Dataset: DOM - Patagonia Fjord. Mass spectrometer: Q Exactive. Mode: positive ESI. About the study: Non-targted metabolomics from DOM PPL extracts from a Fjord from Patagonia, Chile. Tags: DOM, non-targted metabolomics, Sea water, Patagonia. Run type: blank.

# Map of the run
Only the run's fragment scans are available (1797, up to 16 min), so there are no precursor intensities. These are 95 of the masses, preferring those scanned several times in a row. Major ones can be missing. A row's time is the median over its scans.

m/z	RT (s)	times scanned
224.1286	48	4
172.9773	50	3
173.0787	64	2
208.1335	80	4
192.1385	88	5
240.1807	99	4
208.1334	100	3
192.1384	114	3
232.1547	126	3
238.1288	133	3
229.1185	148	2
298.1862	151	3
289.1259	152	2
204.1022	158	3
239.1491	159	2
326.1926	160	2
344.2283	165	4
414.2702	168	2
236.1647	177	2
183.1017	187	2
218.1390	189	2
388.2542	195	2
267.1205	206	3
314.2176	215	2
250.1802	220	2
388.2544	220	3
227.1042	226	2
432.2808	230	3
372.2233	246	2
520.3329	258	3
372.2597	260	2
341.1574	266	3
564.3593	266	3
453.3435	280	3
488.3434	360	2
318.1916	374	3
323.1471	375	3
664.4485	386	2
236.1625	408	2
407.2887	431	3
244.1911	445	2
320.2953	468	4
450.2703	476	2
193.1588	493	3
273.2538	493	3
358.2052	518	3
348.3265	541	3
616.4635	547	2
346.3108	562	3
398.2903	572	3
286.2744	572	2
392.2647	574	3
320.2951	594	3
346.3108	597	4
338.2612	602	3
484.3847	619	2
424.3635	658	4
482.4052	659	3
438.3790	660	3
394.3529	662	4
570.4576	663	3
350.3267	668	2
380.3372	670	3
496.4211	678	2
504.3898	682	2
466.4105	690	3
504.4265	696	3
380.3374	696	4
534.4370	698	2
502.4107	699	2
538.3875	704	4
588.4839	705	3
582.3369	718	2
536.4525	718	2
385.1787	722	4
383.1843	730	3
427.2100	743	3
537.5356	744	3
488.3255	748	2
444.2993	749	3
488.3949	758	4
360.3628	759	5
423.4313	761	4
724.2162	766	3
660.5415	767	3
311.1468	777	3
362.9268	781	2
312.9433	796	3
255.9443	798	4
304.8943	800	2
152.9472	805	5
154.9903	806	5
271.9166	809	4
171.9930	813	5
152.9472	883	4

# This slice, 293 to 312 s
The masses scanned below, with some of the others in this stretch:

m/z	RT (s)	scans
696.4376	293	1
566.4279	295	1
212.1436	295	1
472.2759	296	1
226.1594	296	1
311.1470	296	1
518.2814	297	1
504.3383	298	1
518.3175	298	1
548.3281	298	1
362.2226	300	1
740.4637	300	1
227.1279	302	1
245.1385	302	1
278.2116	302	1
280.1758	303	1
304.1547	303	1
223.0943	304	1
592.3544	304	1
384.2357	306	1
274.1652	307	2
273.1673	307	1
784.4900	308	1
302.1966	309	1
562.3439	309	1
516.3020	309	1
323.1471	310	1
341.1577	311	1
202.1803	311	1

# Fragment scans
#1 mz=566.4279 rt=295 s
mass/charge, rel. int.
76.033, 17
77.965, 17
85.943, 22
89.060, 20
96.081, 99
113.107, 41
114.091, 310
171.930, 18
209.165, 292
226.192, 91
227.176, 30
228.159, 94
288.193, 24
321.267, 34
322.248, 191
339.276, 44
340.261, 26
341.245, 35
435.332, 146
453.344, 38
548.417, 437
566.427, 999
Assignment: [M+H]+ of C30H55N5O5; best candidate, uncertain: O=C1CCCCCNC(=O)CCCCCNC(=O)CCCCCNC(=O)CCCCCNC(=O)CCCCCN1.
Possible structures for C30H55N5O5 [M+H]+ (probability): O=C1CCCCCNC(=O)CCCCCNC(=O)CCCCCNC(=O)CCCCCNC(=O)CCCCCN1 (0.58); not listed (0.42)
Fragment ions: m/z 96.081 C6H10N+; m/z 113.107 C6H13N2+; m/z 114.091 C6H12NO+; m/z 209.165 C12H21N2O+; m/z 226.192 C12H24N3O+; m/z 227.176 C12H23N2O2+; m/z 228.159 C12H22NO3+; m/z 322.248 C18H32N3O2+; m/z 339.276 C18H35N4O2+; m/z 435.332 C24H43N4O3+; m/z 453.344 C24H45N4O4+; m/z 548.417 C30H54N5O4+ (H2O lost); m/z 566.427 precursor

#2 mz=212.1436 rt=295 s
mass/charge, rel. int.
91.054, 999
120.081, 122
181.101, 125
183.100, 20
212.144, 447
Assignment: [M+H]+ of C15H17N, probably dibemethine, CN(Cc1ccccc1)Cc1ccccc1. Class: Benzene and substituted derivatives.
Possible structures for C15H17N [M+H]+ (probability): dibemethine, CN(Cc1ccccc1)Cc1ccccc1 (0.79); not listed (0.21)
Fragment ions: m/z 91.054 C7H7+ benzyl/tropylium; m/z 120.081 C8H10N+ (C7H8 lost); m/z 181.101 C14H13+ (CH5N lost); m/z 212.144 precursor

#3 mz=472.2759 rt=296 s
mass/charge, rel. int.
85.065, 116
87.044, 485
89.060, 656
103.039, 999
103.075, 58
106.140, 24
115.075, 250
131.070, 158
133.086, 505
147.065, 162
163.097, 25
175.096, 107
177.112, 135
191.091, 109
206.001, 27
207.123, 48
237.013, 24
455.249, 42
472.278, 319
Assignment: C20H42NO11+; most likely C20H38O11 as [M+NH4]+. No structure assigned. Class: Carboxylic acids and derivatives.
Fragment ions: m/z 85.065 C5H9O+; m/z 87.044 C4H7O2+; m/z 89.060 C4H9O2+; m/z 103.039 C4H7O3+; m/z 103.075 C5H11O2+; m/z 115.075 C6H11O2+; m/z 131.070 C6H11O3+; m/z 133.086 C6H13O3+; m/z 147.065 C6H11O4+; m/z 175.096 C8H15O4+; m/z 177.112 C8H17O4+; m/z 191.091 C8H15O5+; m/z 207.123 C9H19O5+; m/z 455.249 C20H39O11+ (NH3 lost); m/z 472.278 precursor

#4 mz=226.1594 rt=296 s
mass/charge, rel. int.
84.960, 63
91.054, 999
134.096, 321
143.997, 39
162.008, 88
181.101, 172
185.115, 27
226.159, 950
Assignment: The ion is C16H20N+. Class: Benzene and substituted derivatives.
Fragment ions: m/z 91.054 C7H7+; m/z 134.096 C9H12N+ (C7H8 lost); m/z 181.101 C14H13+ (C2H7N lost); m/z 226.159 precursor

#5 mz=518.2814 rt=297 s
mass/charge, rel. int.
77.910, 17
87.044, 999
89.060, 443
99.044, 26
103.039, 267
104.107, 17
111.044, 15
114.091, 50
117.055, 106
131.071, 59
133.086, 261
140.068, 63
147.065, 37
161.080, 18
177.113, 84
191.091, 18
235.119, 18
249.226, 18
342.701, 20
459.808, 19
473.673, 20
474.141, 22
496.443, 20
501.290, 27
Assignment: C21H44NO13+; most likely C21H40O13 as [M+NH4]+. No structure assigned.
Possible structures for C21H40O13 [M+NH4]+ (probability): COC(=O)COCCOCCOCCOCCOCCOCCOCCOCCOCC(=O)O (0.22); C=CC(=O)OCOCOCOCOCCOCCOCCOCCOCCOCCOCCO (0.04); not listed (0.74)
Fragment ions: m/z 87.044 C4H7O2+; m/z 89.060 C4H9O2+; m/z 103.039 C4H7O3+; m/z 117.055 C5H9O3+; m/z 131.071 C6H11O3+; m/z 133.086 C6H13O3+; m/z 177.113 C8H17O4+

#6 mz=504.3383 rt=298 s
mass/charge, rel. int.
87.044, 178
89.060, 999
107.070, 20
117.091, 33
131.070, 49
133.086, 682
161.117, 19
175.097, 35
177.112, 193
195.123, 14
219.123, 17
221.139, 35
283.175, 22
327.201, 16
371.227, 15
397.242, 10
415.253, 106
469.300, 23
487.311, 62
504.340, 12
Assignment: [M+NH4]+ of C22H46O11; a weak lead is OCCOCCOCCOCCOCCCCOCCOCCOCCOCCOCCO or something close to it. Class: Organooxygen compounds.
Fragment ions: m/z 87.044 C4H7O2+; m/z 89.060 C4H9O2+; m/z 131.070 C6H11O3+; m/z 133.086 C6H13O3+; m/z 177.112 C8H17O4+; m/z 415.253 C18H39O10+ (C4H11NO lost); m/z 487.311 C22H47O11+ (NH3 lost); m/z 504.340 precursor

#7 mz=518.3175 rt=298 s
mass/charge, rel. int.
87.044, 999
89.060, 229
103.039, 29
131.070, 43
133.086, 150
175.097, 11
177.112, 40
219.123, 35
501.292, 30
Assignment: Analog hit: undecaethylene glycol | OCCOCCOCCOCCOCCOCCOCCOCCOCCOCCOCCO | [M+NH4]+ | delta -2.0157 | -H2. So [M+NH4]+ of C22H44O12. The scaffold is a hypothesis.
Fragment ions: m/z 87.044 C4H7O2+; m/z 89.060 C4H9O2+; m/z 131.070 C6H11O3+; m/z 133.086 C6H13O3+; m/z 175.097 C8H15O4+; m/z 177.112 C8H17O4+; m/z 219.123 C10H19O5+; m/z 501.292 C22H45O12+ (NH3 lost)

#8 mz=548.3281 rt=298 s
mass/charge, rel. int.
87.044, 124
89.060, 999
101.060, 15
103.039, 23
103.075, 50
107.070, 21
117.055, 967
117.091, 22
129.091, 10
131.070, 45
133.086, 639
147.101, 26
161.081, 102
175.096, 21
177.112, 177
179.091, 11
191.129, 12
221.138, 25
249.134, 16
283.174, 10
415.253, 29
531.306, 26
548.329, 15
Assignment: [M+NH4]+ of C23H46O13, probably COC(=O)COCCOCCOCCOCCOCCOCCOCCOCCOCCOCCO. Class: Carboxylic acids and derivatives.
Possible structures for C23H46O13 [M+NH4]+ (probability): COC(=O)COCCOCCOCCOCCOCCOCCOCCOCCOCCOCCO (0.73); O=C(O)CCOCCOCCOCCOCCOCCOCCOCCOCCOCCOCCO (0.04); not listed (0.23)
Fragment ions: m/z 87.044 C4H7O2+; m/z 89.060 C4H9O2+; m/z 103.075 C5H11O2+; m/z 117.055 C5H9O3+; m/z 131.070 C6H11O3+; m/z 133.086 C6H13O3+; m/z 161.081 C7H13O4+; m/z 177.112 C8H17O4+; m/z 548.329 precursor

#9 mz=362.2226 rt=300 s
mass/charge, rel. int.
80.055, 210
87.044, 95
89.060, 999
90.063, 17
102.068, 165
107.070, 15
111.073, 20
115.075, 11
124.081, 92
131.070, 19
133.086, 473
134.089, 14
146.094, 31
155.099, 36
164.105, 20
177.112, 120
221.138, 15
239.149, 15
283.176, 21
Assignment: By mass alone: 133.086 C6H13O3+, 89.060 C4H9O2+, 87.044 C4H7O2+. Commonly read as 133.086 (polyethylene glycol unit), 89.060 (polyethylene glycol unit), though other structures fit.

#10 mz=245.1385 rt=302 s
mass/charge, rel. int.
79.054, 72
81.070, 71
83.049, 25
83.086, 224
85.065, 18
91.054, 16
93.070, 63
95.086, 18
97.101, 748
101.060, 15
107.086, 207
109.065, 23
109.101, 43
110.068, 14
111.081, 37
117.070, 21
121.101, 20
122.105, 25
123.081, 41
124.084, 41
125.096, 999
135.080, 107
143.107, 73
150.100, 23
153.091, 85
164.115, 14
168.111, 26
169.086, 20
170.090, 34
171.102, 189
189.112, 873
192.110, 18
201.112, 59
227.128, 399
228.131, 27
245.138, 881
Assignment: The ion is C12H21O5+.
Fragment ions: m/z 79.054 C6H7+; m/z 81.070 C6H9+; m/z 83.086 C6H11+; m/z 93.070 C7H9+; m/z 97.101 C7H13+; m/z 107.086 C8H11+; m/z 109.101 C8H13+; m/z 123.081 C8H11O+; m/z 125.096 C8H13O+; m/z 135.080 C9H11O+; m/z 143.107 C8H15O2+; m/z 153.091 C9H13O2+ (C3H8O3 lost); m/z 171.102 C9H15O3+ (C3H6O2 lost); m/z 189.112 C9H17O4+ (C3H4O lost); m/z 201.112 C10H17O4+ (C2H4O lost); m/z 227.128 C12H19O4+ (H2O lost); m/z 245.138 precursor

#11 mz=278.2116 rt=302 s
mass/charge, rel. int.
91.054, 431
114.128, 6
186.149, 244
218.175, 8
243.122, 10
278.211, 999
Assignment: C17H28NO2+; most likely C17H27NO2 as [M+H]+. No structure assigned. Class: Benzene and substituted derivatives.
Possible structures for C17H27NO2 [M+H]+ (probability): 1-(3,5-dimethylpiperidin-1-yl)-3-phenylmethoxypropan-2-ol, CC1CC(C)CN(CC(O)COCc2ccccc2)C1 (0.37); not listed (0.63)
Fragment ions: m/z 91.054 C7H7+; m/z 186.149 C10H20NO2+ (C7H8 lost); m/z 278.211 precursor

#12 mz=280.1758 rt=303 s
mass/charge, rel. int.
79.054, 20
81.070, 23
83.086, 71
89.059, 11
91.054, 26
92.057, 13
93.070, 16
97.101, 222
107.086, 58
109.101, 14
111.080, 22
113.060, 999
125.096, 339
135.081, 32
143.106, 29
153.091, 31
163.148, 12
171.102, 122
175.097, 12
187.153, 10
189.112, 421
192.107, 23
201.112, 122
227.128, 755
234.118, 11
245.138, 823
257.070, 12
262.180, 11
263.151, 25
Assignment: C12H26NO6+; most likely C12H22O6 as [M+NH4]+. No structure assigned.
Fragment ions: m/z 83.086 C6H11+; m/z 97.101 C7H13+; m/z 107.086 C8H11+; m/z 113.060 C6H9O2+; m/z 125.096 C8H13O+; m/z 171.102 C9H15O3+; m/z 189.112 C9H17O4+ (C3H9NO2 lost); m/z 201.112 C10H17O4+; m/z 227.128 C12H19O4+ (2 H2O + NH3 lost); m/z 245.138 C12H21O5+ (H2O + NH3 lost)

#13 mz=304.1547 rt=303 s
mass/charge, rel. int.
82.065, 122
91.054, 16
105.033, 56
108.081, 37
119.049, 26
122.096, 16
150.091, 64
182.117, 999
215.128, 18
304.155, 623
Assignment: Putatively Cocaine (C17H21NO4, [M+H]+): COC(=O)C1C(OC(=O)c2ccccc2)CC2CCC1N2C.
Fragment ions: m/z 82.065 C5H8N+; m/z 91.054 C7H7+; m/z 105.033 C7H5O+ benzoyl; m/z 108.081 C7H10N+; m/z 119.049 C8H7O+; m/z 122.096 C8H12N+; m/z 150.091 C9H12NO+; m/z 182.117 C10H16NO2+; m/z 304.155 precursor

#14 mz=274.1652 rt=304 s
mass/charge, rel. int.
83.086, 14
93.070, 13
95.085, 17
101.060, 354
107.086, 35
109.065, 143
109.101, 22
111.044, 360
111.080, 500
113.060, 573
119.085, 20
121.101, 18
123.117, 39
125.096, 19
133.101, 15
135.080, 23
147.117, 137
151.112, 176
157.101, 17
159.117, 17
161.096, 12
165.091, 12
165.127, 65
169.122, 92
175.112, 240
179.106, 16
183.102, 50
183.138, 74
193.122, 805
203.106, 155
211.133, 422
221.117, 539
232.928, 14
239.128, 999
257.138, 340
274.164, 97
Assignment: C13H24NO5+; most likely C13H20O5 as [M+NH4]+. No structure assigned.
Possible structures for C13H20O5 [M+NH4]+ (probability): CC1CC(C)(C2OC(=O)C(C)C(O)C2C)OC1=O (0.37); CC(=O)C1(C)CC2(O)CC(C)(C(C)=O)OC2(C)O1 (0.08); not listed (0.55)
Fragment ions: m/z 101.060 C5H9O2+; m/z 109.065 C7H9O+; m/z 111.044 C6H7O2+; m/z 111.080 C7H11O+; m/z 113.060 C6H9O2+; m/z 147.117 C11H15+; m/z 151.112 C10H15O+; m/z 165.127 C11H17O+; m/z 169.122 C10H17O2+; m/z 175.112 C12H15O+; m/z 183.102 C10H15O3+ (C3H9NO2 lost); m/z 183.138 C11H19O2+ (C2H5NO3 lost); m/z 193.122 C12H17O2+; m/z 203.106 C13H15O2+; m/z 211.133 C12H19O3+ (CH5NO2 lost); m/z 221.117 C13H17O3+ (2 H2O + NH3 lost); m/z 239.128 C13H19O4+ (H2O + NH3 lost); m/z 257.138 C13H21O5+ (NH3 lost); m/z 274.164 precursor

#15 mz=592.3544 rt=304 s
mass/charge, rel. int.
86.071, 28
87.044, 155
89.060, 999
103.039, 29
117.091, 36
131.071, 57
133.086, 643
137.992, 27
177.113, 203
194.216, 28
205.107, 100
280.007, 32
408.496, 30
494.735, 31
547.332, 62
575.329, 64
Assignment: C25H54NO14+; most likely C25H50O14 as [M+NH4]+. No structure assigned.
Possible structures for C25H50O14 [M+NH4]+ (probability): O=C(O)CCOCCOCCOCCOCCOCCOCCOCCOCCOCCOCCOCCO (0.13); O=COCCOCCOCCOCCOCCOCCOCCOCCOCCOCCOCCOCCO (in silico) (0.12); COC(=O)COCCOCCOCCOCCOCCOCCOCCOCCOCCOCCOCCO (0.09); not listed (0.66)
Fragment ions: m/z 87.044 C4H7O2+; m/z 89.060 C4H9O2+; m/z 131.071 C6H11O3+; m/z 133.086 C6H13O3+; m/z 177.113 C8H17O4+; m/z 205.107 C9H17O5+; m/z 547.332 C24H51O13+ (CH3NO lost); m/z 575.329 C25H51O14+ (NH3 lost)

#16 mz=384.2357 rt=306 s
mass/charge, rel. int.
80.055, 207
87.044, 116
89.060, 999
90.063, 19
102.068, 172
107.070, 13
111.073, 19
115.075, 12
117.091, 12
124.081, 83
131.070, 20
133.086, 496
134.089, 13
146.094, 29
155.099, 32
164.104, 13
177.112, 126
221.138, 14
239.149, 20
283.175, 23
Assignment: By mass alone: 133.086 C6H13O3+, 89.060 C4H9O2+, 87.044 C4H7O2+. Commonly read as 133.086 (polyethylene glycol unit), 89.060 (polyethylene glycol unit), though other structures fit.

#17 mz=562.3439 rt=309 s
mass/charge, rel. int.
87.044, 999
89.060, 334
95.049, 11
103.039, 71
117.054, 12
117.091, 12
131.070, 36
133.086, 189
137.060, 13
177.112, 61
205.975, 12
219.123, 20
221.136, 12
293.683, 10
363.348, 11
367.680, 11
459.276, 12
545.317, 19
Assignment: C24H52NO13+; most likely C24H48O13 as [M+NH4]+. No structure assigned.
Possible structures for C24H48O13 [M+NH4]+ (probability): CC(=O)OCCOCCOCCOCCOCCOCCOCCOCCOCCOCCOCCO (in silico) (0.22); not listed (0.78)
Fragment ions: m/z 87.044 C4H7O2+; m/z 89.060 C4H9O2+; m/z 103.039 C4H7O3+; m/z 133.086 C6H13O3+; m/z 177.112 C8H17O4+

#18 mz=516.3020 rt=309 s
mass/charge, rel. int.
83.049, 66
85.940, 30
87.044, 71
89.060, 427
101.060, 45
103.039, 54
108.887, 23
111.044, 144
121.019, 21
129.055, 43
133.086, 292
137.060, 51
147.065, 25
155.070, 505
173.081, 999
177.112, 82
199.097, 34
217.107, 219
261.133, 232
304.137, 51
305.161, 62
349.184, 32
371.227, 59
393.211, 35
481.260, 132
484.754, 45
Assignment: C22H46NO12+; most likely C22H42O12 as [M+NH4]+. No structure assigned.
Fragment ions: m/z 83.049 C5H7O+; m/z 87.044 C4H7O2+; m/z 89.060 C4H9O2+; m/z 101.060 C5H9O2+; m/z 103.039 C4H7O3+; m/z 111.044 C6H7O2+; m/z 129.055 C6H9O3+; m/z 133.086 C6H13O3+; m/z 137.060 C8H9O2+; m/z 155.070 C8H11O3+; m/z 173.081 C8H13O4+; m/z 177.112 C8H17O4+; m/z 217.107 C10H17O5+; m/z 261.133 C12H21O6+; m/z 371.227 C16H35O9+

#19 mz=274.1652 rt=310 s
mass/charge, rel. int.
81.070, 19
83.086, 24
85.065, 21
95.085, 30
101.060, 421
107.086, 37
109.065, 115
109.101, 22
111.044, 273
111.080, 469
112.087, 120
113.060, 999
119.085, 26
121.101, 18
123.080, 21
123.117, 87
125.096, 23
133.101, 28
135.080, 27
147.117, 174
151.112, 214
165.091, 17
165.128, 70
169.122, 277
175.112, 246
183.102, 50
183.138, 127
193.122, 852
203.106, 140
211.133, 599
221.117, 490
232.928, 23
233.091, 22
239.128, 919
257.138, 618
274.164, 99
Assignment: C13H24NO5+; most likely C13H20O5 as [M+NH4]+. No structure assigned.
Possible structures for C13H20O5 [M+NH4]+ (probability): CC1CC(C)(C2OC(=O)C(C)C(O)C2C)OC1=O (0.37); CC(=O)C1(C)CC2(O)CC(C)(C(C)=O)OC2(C)O1 (0.08); not listed (0.55)
Fragment ions: m/z 101.060 C5H9O2+; m/z 109.065 C7H9O+; m/z 111.044 C6H7O2+; m/z 111.080 C7H11O+; m/z 113.060 C6H9O2+; m/z 123.117 C9H15+; m/z 147.117 C11H15+; m/z 151.112 C10H15O+; m/z 165.128 C11H17O+; m/z 169.122 C10H17O2+; m/z 175.112 C12H15O+; m/z 183.102 C10H15O3+ (C3H9NO2 lost); m/z 183.138 C11H19O2+ (C2H5NO3 lost); m/z 193.122 C12H17O2+; m/z 203.106 C13H15O2+; m/z 211.133 C12H19O3+ (CH5NO2 lost); m/z 221.117 C13H17O3+ (2 H2O + NH3 lost); m/z 239.128 C13H19O4+ (H2O + NH3 lost); m/z 257.138 C13H21O5+ (NH3 lost); m/z 274.164 precursor

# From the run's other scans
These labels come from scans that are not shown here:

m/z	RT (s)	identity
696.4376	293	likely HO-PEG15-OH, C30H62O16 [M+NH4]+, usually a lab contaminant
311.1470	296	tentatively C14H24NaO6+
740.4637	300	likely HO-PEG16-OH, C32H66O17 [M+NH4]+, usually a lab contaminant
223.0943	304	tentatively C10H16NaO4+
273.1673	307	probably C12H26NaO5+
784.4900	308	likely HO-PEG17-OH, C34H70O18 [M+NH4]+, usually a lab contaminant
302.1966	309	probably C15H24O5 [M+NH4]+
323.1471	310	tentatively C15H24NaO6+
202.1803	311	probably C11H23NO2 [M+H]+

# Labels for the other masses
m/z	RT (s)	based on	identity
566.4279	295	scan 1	tentatively O=C1CCCCCNC(=O)CCCCCNC(=O)CCCCCNC(=O)CCCCCNC(=O)CCCCCN1, C30H55N5O5 [M+H]+, usually a lab contaminant
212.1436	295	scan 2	likely dibemethine, C15H17N [M+H]+
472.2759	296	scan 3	probably C20H38O11 [M+NH4]+, in a PEG-type series, so probably a contaminant
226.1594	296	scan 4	C16H20N+
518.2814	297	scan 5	probably C21H40O13 [M+NH4]+
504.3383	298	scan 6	tentatively OCCOCCOCCOCCOCCCCOCCOCCOCCOCCOCCO or an isomer, C22H46O11 [M+NH4]+, usually a lab contaminant
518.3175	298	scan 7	probably C22H44O12 [M+NH4]+, in a PEG-type series, so probably a contaminant
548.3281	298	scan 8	likely COC(=O)COCCOCCOCCOCCOCCOCCOCCOCCOCCOCCO, C23H46O13 [M+NH4]+, usually a lab contaminant
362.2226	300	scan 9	not assigned
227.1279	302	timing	probably [M+H-2H2O]+ of the molecule that gives 280.1758 (C12H22O6)
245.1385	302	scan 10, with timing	probably [M+H-H2O]+ of the molecule that gives 280.1758 (C12H22O6)
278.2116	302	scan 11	probably C17H27NO2 [M+H]+
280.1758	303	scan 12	probably C12H22O6 [M+NH4]+
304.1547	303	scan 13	putatively Cocaine, C17H21NO4 [M+H]+
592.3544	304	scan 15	probably C25H50O14 [M+NH4]+, in a PEG-type series, so probably a contaminant
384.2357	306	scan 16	not assigned
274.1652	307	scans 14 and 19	probably C13H20O5 [M+NH4]+
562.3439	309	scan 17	probably C24H48O13 [M+NH4]+, in a PEG-type series, so probably a contaminant
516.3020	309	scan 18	probably C22H42O12 [M+NH4]+, in a PEG-type series, so probably a contaminant
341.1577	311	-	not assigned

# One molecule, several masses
- At 303 s, 3 masses probably come from one molecule, C12H22O6: 280.1758 [M+NH4]+, 245.1385 [M+H-H2O]+ and 227.1279 [M+H-2H2O]+.